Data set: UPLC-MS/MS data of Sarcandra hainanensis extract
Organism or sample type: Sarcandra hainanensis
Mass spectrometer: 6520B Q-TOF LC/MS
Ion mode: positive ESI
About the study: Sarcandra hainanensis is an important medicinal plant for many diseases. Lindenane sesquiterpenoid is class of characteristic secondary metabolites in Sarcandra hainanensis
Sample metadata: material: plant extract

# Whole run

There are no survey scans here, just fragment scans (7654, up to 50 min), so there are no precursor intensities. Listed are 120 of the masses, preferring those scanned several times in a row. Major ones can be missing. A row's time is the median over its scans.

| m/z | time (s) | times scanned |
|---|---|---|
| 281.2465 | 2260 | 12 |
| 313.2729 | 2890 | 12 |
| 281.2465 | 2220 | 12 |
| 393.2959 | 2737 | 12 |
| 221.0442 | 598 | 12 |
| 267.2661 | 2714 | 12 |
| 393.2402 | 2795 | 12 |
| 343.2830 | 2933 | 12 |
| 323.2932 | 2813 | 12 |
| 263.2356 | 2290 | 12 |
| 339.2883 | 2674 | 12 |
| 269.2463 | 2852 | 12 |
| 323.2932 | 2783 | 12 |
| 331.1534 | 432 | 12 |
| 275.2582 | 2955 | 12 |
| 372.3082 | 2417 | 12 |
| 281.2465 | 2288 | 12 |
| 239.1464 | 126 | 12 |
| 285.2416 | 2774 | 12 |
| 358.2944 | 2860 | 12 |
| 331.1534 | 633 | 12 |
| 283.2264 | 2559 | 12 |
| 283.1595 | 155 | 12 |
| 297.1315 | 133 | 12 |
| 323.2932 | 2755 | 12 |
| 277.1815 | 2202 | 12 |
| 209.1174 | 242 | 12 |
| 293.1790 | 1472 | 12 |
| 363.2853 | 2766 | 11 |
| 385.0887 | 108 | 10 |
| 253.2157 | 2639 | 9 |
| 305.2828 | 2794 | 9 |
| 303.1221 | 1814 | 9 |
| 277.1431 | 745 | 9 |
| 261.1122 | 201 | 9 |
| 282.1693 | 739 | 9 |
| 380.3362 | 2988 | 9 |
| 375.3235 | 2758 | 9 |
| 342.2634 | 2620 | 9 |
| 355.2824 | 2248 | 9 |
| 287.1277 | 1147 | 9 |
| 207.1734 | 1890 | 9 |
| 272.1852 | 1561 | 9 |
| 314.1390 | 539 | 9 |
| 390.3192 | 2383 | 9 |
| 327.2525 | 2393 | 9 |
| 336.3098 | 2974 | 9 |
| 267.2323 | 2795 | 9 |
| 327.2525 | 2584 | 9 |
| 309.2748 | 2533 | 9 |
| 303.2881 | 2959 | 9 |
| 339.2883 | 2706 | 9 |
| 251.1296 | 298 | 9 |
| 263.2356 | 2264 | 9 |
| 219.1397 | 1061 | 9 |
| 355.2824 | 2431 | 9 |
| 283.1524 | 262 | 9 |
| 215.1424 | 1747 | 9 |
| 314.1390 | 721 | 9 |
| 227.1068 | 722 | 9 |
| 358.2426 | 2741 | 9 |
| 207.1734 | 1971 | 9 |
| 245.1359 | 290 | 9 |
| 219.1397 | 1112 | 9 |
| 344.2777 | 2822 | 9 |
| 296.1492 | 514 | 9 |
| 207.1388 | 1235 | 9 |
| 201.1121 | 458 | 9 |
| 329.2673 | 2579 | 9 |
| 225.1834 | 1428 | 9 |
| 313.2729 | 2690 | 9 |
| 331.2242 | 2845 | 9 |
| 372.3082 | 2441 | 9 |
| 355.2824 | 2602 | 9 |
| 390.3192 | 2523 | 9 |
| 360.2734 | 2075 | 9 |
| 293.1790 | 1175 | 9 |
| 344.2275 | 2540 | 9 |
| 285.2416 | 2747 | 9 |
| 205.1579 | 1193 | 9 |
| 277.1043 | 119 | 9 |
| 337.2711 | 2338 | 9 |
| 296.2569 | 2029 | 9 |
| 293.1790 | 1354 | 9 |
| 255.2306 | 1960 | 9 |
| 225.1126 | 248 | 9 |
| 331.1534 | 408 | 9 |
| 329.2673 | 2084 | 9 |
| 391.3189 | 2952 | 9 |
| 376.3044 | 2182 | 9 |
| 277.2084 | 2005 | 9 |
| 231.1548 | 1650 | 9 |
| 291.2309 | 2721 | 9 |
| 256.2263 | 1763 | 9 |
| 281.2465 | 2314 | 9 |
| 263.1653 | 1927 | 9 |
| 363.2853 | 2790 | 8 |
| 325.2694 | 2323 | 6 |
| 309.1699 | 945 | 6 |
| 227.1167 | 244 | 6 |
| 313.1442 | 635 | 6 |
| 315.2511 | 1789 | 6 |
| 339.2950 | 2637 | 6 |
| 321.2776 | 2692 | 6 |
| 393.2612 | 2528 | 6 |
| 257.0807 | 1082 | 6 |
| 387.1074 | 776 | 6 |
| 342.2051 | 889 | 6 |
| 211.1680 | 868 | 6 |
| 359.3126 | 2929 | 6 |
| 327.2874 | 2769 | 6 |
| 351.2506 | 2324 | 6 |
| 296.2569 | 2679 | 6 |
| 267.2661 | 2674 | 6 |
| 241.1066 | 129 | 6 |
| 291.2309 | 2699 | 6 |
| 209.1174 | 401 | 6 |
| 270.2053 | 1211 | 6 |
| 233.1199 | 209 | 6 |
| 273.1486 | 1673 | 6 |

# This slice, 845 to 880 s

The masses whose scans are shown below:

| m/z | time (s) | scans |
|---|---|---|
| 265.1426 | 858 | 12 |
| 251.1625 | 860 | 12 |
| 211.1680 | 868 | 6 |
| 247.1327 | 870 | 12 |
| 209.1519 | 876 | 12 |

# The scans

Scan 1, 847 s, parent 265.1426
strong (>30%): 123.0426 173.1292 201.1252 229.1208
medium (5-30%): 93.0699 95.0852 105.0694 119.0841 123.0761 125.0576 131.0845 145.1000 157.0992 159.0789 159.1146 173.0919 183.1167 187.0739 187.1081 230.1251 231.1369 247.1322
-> Ion formula C15H21O4+; adduct and structure open. (p = 1.00). Class: Prenol lipids.
Assigned peaks: m/z 247.1322 C15H19O3+ | m/z 229.1208 C15H17O2+ | m/z 201.1252 C14H17O+ | m/z 187.0739 C12H11O2+ | m/z 183.1167 C14H15+ | m/z 159.1146 C12H15+ | m/z 159.0789 C11H11O+ | m/z 157.0992 C12H13+ | m/z 125.0576 C7H9O2+ | m/z 123.0426 C7H7O2+ | m/z 119.0841 C9H11+ | m/z 105.0694 C8H9+ | m/z 95.0852 C7H11+ | m/z 93.0699 C7H9+

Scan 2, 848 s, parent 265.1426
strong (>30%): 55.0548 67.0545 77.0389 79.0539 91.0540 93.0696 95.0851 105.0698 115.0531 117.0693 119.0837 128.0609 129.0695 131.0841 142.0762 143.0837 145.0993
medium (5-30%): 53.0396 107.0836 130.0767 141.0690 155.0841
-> Likely formula C15H20O4 ([M+H]+, ion C15H21O4+). (p = 0.97).
Ranked candidates for C15H20O4 [M+H]+: C=C1C(=O)OCC1CC=C(C)CC1CC(C)C(=O)O1, p=28% | none of these, p=72%
Assigned peaks: m/z 155.0841 C12H11+ | m/z 143.0837 C11H11+ | m/z 141.0690 C11H9+ | m/z 119.0837 C9H11+ | m/z 117.0693 C9H9+ | m/z 115.0531 C9H7+ | m/z 107.0836 C8H11+ | m/z 105.0698 C8H9+ | m/z 95.0851 C7H11+ | m/z 93.0696 C7H9+ | m/z 91.0540 C7H7+ | m/z 79.0539 C6H7+ | m/z 77.0389 C6H5+ | m/z 67.0545 C5H7+ | m/z 55.0548 C4H7+ | m/z 53.0396 C4H5+

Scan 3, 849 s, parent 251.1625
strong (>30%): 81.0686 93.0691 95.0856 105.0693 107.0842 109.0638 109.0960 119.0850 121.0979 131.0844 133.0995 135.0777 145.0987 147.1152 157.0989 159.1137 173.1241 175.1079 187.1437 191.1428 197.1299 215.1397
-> Likely formula C15H22O3 ([M+H]+, ion C15H23O3+). (p = 0.92).
Assigned peaks: m/z 197.1299 C15H17+ | m/z 191.1428 C13H19O+ | m/z 157.0989 C12H13+ | m/z 147.1152 C11H15+ | m/z 119.0850 C9H11+ | m/z 109.0638 C7H9O+ | m/z 107.0842 C8H11+ | m/z 105.0693 C8H9+ | m/z 95.0856 C7H11+ | m/z 93.0691 C7H9+ | m/z 81.0686 C6H9+

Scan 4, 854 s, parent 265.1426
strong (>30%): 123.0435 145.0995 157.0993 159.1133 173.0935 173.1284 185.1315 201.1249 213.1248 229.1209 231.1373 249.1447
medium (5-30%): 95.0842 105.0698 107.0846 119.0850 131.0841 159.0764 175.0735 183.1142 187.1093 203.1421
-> Likely formula C15H20O4 ([M+H]+, ion C15H21O4+). (p = 0.82).
Assigned peaks: m/z 229.1209 C15H17O2+ | m/z 203.1421 C14H19O+ | m/z 201.1249 C14H17O+ | m/z 187.1093 C13H15O+ | m/z 185.1315 C14H17+ | m/z 183.1142 C14H15+ | m/z 175.0735 C11H11O2+ | m/z 173.0935 C12H13O+ | m/z 157.0993 C12H13+ | m/z 123.0435 C7H7O2+ | m/z 119.0850 C9H11+ | m/z 107.0846 C8H11+ | m/z 105.0698 C8H9+ | m/z 95.0842 C7H11+

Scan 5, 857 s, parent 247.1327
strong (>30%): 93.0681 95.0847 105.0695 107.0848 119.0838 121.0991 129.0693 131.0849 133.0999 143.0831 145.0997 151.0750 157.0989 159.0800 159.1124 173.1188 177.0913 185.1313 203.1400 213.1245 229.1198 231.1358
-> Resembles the [M+H]+ spectrum of parthenolide (C=C1C(=O)OC2C1CCC(C)=CCCC1(C)OC21, m/z 249.1485); the precursor differs by -H2. That gives C15H18O3 ([M+H]+). Probably two fewer hydrogens (one more ring or double bond); the site is not known. The formula is firmer than the structure.
Assigned peaks: m/z 229.1198 C15H17O2+ | m/z 185.1313 C14H17+ | m/z 159.0800 C11H11O+ | m/z 157.0989 C12H13+ | m/z 151.0750 C9H11O2+ | m/z 119.0838 C9H11+ | m/z 107.0848 C8H11+ | m/z 105.0695 C8H9+ | m/z 95.0847 C7H11+ | m/z 93.0681 C7H9+

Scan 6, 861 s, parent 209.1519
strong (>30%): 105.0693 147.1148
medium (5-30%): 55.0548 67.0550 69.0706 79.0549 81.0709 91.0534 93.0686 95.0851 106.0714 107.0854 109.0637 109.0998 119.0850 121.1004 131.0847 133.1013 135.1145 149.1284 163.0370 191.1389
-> Ion formula C13H21O2+; adduct and structure open. (p = 1.00).
Assigned peaks: m/z 147.1148 C11H15+ | m/z 119.0850 C9H11+ | m/z 109.0998 C8H13+ | m/z 109.0637 C7H9O+ | m/z 107.0854 C8H11+ | m/z 105.0693 C8H9+ | m/z 95.0851 C7H11+ | m/z 93.0686 C7H9+ | m/z 91.0534 C7H7+ | m/z 81.0709 C6H9+ | m/z 79.0549 C6H7+ | m/z 69.0706 C5H9+ | m/z 67.0550 C5H7+ | m/z 55.0548 C4H7+

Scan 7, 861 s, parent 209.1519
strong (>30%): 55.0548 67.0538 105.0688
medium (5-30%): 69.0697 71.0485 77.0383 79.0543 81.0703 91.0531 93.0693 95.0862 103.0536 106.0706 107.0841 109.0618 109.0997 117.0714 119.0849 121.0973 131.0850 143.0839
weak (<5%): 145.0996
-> Likely formula C13H20O2 ([M+H]+, ion C13H21O2+). (p = 0.93).
Assigned peaks: m/z 143.0839 C11H11+ | m/z 119.0849 C9H11+ | m/z 109.0997 C8H13+ | m/z 107.0841 C8H11+ | m/z 105.0688 C8H9+ | m/z 103.0536 C8H7+ | m/z 95.0862 C7H11+ | m/z 93.0693 C7H9+ | m/z 91.0531 C7H7+ | m/z 81.0703 C6H9+ | m/z 79.0543 C6H7+ | m/z 77.0383 C6H5+ | m/z 71.0485 C4H7O+ | m/z 69.0697 C5H9+ | m/z 67.0538 C5H7+ | m/z 55.0548 C4H7+

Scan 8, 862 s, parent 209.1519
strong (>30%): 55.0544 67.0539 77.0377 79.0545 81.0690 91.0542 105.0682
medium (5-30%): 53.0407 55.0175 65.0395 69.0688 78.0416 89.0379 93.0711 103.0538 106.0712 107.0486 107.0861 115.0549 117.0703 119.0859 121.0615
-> Ion formula C13H21O2+; adduct and structure open. (p = 1.00).
Assigned peaks: m/z 119.0859 C9H11+ | m/z 107.0861 C8H11+ | m/z 107.0486 C7H7O+ | m/z 105.0682 C8H9+ | m/z 103.0538 C8H7+ | m/z 91.0542 C7H7+ | m/z 89.0379 C7H5+ | m/z 81.0690 C6H9+ | m/z 79.0545 C6H7+ | m/z 77.0377 C6H5+ | m/z 69.0688 C5H9+ | m/z 67.0539 C5H7+ | m/z 65.0395 C5H5+ | m/z 55.0544 C4H7+ | m/z 55.0175 C3H3O+

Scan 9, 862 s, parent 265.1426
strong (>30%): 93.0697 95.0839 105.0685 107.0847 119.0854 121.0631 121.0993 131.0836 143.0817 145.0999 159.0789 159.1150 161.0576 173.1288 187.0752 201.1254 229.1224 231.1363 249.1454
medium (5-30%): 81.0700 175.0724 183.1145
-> Likely formula C15H20O4 ([M+H]+, ion C15H21O4+). (p = 0.86).
Ranked candidates for C15H20O4 [M+H]+: C=C1C(=O)OCC1CC=C(C)CC1CC(C)C(=O)O1, p=10% | none of these, p=90%
Assigned peaks: m/z 229.1224 C15H17O2+ | m/z 201.1254 C14H17O+ | m/z 187.0752 C12H11O2+ | m/z 183.1145 C14H15+ | m/z 161.0576 C10H9O2+ | m/z 159.1150 C12H15+ | m/z 159.0789 C11H11O+ | m/z 121.0631 C8H9O+ | m/z 119.0854 C9H11+ | m/z 107.0847 C8H11+ | m/z 105.0685 C8H9+ | m/z 95.0839 C7H11+ | m/z 93.0697 C7H9+ | m/z 81.0700 C6H9+

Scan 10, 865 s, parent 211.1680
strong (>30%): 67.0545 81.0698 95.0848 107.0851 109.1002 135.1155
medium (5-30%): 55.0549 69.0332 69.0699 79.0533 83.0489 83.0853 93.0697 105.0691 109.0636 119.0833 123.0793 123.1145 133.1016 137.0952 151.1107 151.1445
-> Likely formula C13H22O2 ([M+H]+, ion C13H23O2+). (p = 0.82).
Assigned peaks: m/z 151.1107 C10H15O+ | m/z 137.0952 C9H13O+ | m/z 135.1155 C10H15+ | m/z 123.0793 C8H11O+ | m/z 109.1002 C8H13+ | m/z 109.0636 C7H9O+ | m/z 107.0851 C8H11+ | m/z 105.0691 C8H9+ | m/z 95.0848 C7H11+ | m/z 93.0697 C7H9+ | m/z 83.0853 C6H11+ | m/z 83.0489 C5H7O+ | m/z 81.0698 C6H9+ | m/z 79.0533 C6H7+ | m/z 69.0699 C5H9+ | m/z 69.0332 C4H5O+ | m/z 67.0545 C5H7+ | m/z 55.0549 C4H7+

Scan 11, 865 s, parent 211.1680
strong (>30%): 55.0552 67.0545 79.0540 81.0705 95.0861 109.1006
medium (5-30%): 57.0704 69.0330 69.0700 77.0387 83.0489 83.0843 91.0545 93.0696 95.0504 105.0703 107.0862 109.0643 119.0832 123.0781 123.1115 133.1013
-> Ion formula C13H23O2+; adduct and structure open. (p = 1.00).
Assigned peaks: m/z 109.1006 C8H13+ | m/z 109.0643 C7H9O+ | m/z 107.0862 C8H11+ | m/z 105.0703 C8H9+ | m/z 95.0861 C7H11+ | m/z 93.0696 C7H9+ | m/z 91.0545 C7H7+ | m/z 83.0843 C6H11+ | m/z 83.0489 C5H7O+ | m/z 81.0705 C6H9+ | m/z 79.0540 C6H7+ | m/z 77.0387 C6H5+ | m/z 69.0700 C5H9+ | m/z 69.0330 C4H5O+ | m/z 67.0545 C5H7+ | m/z 57.0704 C4H9+ | m/z 55.0552 C4H7+

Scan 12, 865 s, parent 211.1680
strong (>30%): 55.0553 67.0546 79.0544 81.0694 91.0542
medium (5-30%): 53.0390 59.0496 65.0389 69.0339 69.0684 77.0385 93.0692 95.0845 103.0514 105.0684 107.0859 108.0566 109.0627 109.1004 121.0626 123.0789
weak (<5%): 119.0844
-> Ion formula C13H23O2+; adduct and structure open. (p = 1.00).
Assigned peaks: m/z 123.0789 C8H11O+ | m/z 109.1004 C8H13+ | m/z 109.0627 C7H9O+ | m/z 107.0859 C8H11+ | m/z 105.0684 C8H9+ | m/z 95.0845 C7H11+ | m/z 93.0692 C7H9+ | m/z 91.0542 C7H7+ | m/z 81.0694 C6H9+ | m/z 79.0544 C6H7+ | m/z 77.0385 C6H5+ | m/z 69.0684 C5H9+ | m/z 69.0339 C4H5O+ | m/z 67.0546 C5H7+ | m/z 65.0389 C5H5+ | m/z 59.0496 C3H7O+ | m/z 55.0553 C4H7+ | m/z 53.0390 C4H5+

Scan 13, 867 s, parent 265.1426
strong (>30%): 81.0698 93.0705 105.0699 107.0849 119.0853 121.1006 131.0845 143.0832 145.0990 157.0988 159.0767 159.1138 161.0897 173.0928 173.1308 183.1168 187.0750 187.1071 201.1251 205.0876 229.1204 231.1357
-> Likely formula C15H20O4 ([M+H]+, ion C15H21O4+). (p = 0.82).
Ranked candidates for C15H20O4 [M+H]+: C=C1C(=O)OCC1CC=C(C)CC1CC(C)C(=O)O1, p=10% | CC1=CCCC(C)C(=O)C=C2C(C)C(=O)OC2(O)C1, p=5% | C=C1CCCC2(C)CC3(OO)OC(=O)C(C)=C3CC12, p=4% | none of these, p=81%
Assigned peaks: m/z 229.1204 C15H17O2+ | m/z 201.1251 C14H17O+ | m/z 187.0750 C12H11O2+ | m/z 183.1168 C14H15+ | m/z 173.1308 C13H17+ | m/z 119.0853 C9H11+ | m/z 107.0849 C8H11+ | m/z 105.0699 C8H9+ | m/z 93.0705 C7H9+ | m/z 81.0698 C6H9+

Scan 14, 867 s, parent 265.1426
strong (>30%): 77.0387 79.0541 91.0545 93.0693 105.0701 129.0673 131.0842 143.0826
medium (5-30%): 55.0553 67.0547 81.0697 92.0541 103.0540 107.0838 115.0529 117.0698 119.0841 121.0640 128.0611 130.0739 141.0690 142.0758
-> Likely formula C15H20O4 ([M+H]+, ion C15H21O4+). (p = 0.97).
Ranked candidates for C15H20O4 [M+H]+: C=C1C(=O)OCC1CC=C(C)CC1CC(C)C(=O)O1, p=28% | none of these, p=72%
Assigned peaks: m/z 141.0690 C11H9+ | m/z 121.0640 C8H9O+ | m/z 119.0841 C9H11+ | m/z 117.0698 C9H9+ | m/z 115.0529 C9H7+ | m/z 107.0838 C8H11+ | m/z 105.0701 C8H9+ | m/z 103.0540 C8H7+ | m/z 93.0693 C7H9+ | m/z 91.0545 C7H7+ | m/z 81.0697 C6H9+ | m/z 79.0541 C6H7+ | m/z 77.0387 C6H5+ | m/z 67.0547 C5H7+ | m/z 55.0553 C4H7+

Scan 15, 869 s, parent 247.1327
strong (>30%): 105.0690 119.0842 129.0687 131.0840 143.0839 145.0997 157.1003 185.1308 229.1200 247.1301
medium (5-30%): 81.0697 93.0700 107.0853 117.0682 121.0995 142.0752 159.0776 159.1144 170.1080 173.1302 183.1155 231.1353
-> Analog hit: parthenolide | C=C1C(=O)OC2C1CCC(C)=CCCC1(C)OC21 | [M+H-H2O]+ | delta +15.9949 | +O. Ion formula C15H19O3+. Suggests an extra oxygen (hydroxylated or oxidized form). The scaffold is a hypothesis.
Assigned peaks: m/z 247.1301 C15H19O3+ precursor | m/z 229.1200 C15H17O2+ | m/z 185.1308 C14H17+ | m/z 157.1003 C12H13+ | m/z 143.0839 C11H11+ | m/z 119.0842 C9H11+ | m/z 117.0682 C9H9+ | m/z 107.0853 C8H11+ | m/z 105.0690 C8H9+ | m/z 93.0700 C7H9+ | m/z 81.0697 C6H9+

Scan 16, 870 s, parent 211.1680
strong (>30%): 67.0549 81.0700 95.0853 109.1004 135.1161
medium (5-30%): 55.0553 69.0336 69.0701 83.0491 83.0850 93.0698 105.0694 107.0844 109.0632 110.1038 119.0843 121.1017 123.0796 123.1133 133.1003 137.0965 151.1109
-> Ion formula C13H23O2+; adduct and structure open. (p = 1.00).
Assigned peaks: m/z 151.1109 C10H15O+ | m/z 137.0965 C9H13O+ | m/z 135.1161 C10H15+ | m/z 123.0796 C8H11O+ | m/z 109.1004 C8H13+ | m/z 109.0632 C7H9O+ | m/z 107.0844 C8H11+ | m/z 105.0694 C8H9+ | m/z 95.0853 C7H11+ | m/z 93.0698 C7H9+ | m/z 83.0850 C6H11+ | m/z 83.0491 C5H7O+ | m/z 81.0700 C6H9+ | m/z 69.0701 C5H9+ | m/z 69.0336 C4H5O+ | m/z 67.0549 C5H7+ | m/z 55.0553 C4H7+

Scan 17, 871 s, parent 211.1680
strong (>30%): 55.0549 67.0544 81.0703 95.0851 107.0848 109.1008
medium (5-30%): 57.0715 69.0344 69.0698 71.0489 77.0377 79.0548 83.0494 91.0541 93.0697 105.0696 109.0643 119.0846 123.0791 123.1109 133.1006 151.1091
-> Ion formula C13H23O2+; adduct and structure open. (p = 1.00).
Assigned peaks: m/z 123.0791 C8H11O+ | m/z 109.1008 C8H13+ | m/z 109.0643 C7H9O+ | m/z 107.0848 C8H11+ | m/z 105.0696 C8H9+ | m/z 95.0851 C7H11+ | m/z 93.0697 C7H9+ | m/z 91.0541 C7H7+ | m/z 83.0494 C5H7O+ | m/z 81.0703 C6H9+ | m/z 79.0548 C6H7+ | m/z 77.0377 C6H5+ | m/z 71.0489 C4H7O+ | m/z 69.0698 C5H9+ | m/z 69.0344 C4H5O+ | m/z 67.0544 C5H7+ | m/z 55.0549 C4H7+

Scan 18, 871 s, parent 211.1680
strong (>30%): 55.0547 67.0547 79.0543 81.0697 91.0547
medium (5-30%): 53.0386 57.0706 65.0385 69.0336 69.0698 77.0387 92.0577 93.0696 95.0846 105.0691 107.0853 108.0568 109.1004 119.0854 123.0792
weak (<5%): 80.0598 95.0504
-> Ion formula C13H23O2+; adduct and structure open. (p = 1.00).
Assigned peaks: m/z 123.0792 C8H11O+ | m/z 109.1004 C8H13+ | m/z 107.0853 C8H11+ | m/z 105.0691 C8H9+ | m/z 95.0846 C7H11+ | m/z 93.0696 C7H9+ | m/z 91.0547 C7H7+ | m/z 81.0697 C6H9+ | m/z 79.0543 C6H7+ | m/z 77.0387 C6H5+ | m/z 69.0698 C5H9+ | m/z 69.0336 C4H5O+ | m/z 67.0547 C5H7+ | m/z 65.0385 C5H5+ | m/z 57.0706 C4H9+ | m/z 55.0547 C4H7+ | m/z 53.0386 C4H5+

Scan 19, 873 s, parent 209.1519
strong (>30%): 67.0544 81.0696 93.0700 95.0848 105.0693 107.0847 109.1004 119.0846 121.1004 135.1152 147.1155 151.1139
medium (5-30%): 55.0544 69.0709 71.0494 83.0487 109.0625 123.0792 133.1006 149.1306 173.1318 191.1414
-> Ion formula C13H21O2+; adduct and structure open. (p = 1.00).
Assigned peaks: m/z 191.1414 C13H19O+ | m/z 173.1318 C13H17+ | m/z 149.1306 C11H17+ | m/z 147.1155 C11H15+ | m/z 135.1152 C10H15+ | m/z 123.0792 C8H11O+ | m/z 119.0846 C9H11+ | m/z 109.1004 C8H13+ | m/z 107.0847 C8H11+ | m/z 105.0693 C8H9+ | m/z 95.0848 C7H11+ | m/z 93.0700 C7H9+ | m/z 83.0487 C5H7O+ | m/z 81.0696 C6H9+ | m/z 71.0494 C4H7O+ | m/z 69.0709 C5H9+ | m/z 67.0544 C5H7+ | m/z 55.0544 C4H7+

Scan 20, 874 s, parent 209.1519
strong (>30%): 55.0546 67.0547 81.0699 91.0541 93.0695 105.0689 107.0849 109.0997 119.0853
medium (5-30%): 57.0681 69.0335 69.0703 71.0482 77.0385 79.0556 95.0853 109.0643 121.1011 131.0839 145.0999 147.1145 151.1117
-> Ion formula C13H21O2+; adduct and structure open. (p = 1.00).
Assigned peaks: m/z 151.1117 C10H15O+ | m/z 119.0853 C9H11+ | m/z 109.0997 C8H13+ | m/z 109.0643 C7H9O+ | m/z 107.0849 C8H11+ | m/z 105.0689 C8H9+ | m/z 95.0853 C7H11+ | m/z 93.0695 C7H9+ | m/z 91.0541 C7H7+ | m/z 81.0699 C6H9+ | m/z 77.0385 C6H5+ | m/z 71.0482 C4H7O+ | m/z 69.0703 C5H9+ | m/z 69.0335 C4H5O+ | m/z 67.0547 C5H7+ | m/z 57.0681 C4H9+ | m/z 55.0546 C4H7+

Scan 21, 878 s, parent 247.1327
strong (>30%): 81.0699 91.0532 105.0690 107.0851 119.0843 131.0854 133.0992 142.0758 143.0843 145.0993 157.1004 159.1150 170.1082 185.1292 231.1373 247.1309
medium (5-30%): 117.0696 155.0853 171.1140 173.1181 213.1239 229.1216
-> Ion formula C15H19O3+; adduct and structure open. (p = 1.00).
Assigned peaks: m/z 247.1309 C15H19O3+ precursor | m/z 229.1216 C15H17O2+ | m/z 159.1150 C12H15+ | m/z 157.1004 C12H13+ | m/z 155.0853 C12H11+ | m/z 143.0843 C11H11+ | m/z 119.0843 C9H11+ | m/z 117.0696 C9H9+ | m/z 107.0851 C8H11+ | m/z 105.0690 C8H9+ | m/z 91.0532 C7H7+ | m/z 81.0699 C6H9+

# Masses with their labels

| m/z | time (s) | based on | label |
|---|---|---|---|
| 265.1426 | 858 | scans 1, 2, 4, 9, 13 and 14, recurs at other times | probably C15H20O4 [M+H]+ (perhaps background, or a peak's tail) |
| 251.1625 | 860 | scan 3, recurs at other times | probably C15H22O3 [M+H]+ (perhaps background, or a peak's tail) |
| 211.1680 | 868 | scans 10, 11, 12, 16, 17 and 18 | probably C13H22O2 [M+H]+ |
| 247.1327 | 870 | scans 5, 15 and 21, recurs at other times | probably C15H18O3 [M+H]+ (perhaps background, or a peak's tail) |
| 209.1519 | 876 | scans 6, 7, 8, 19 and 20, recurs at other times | probably C13H20O2 [M+H]+ (perhaps background, or a peak's tail) |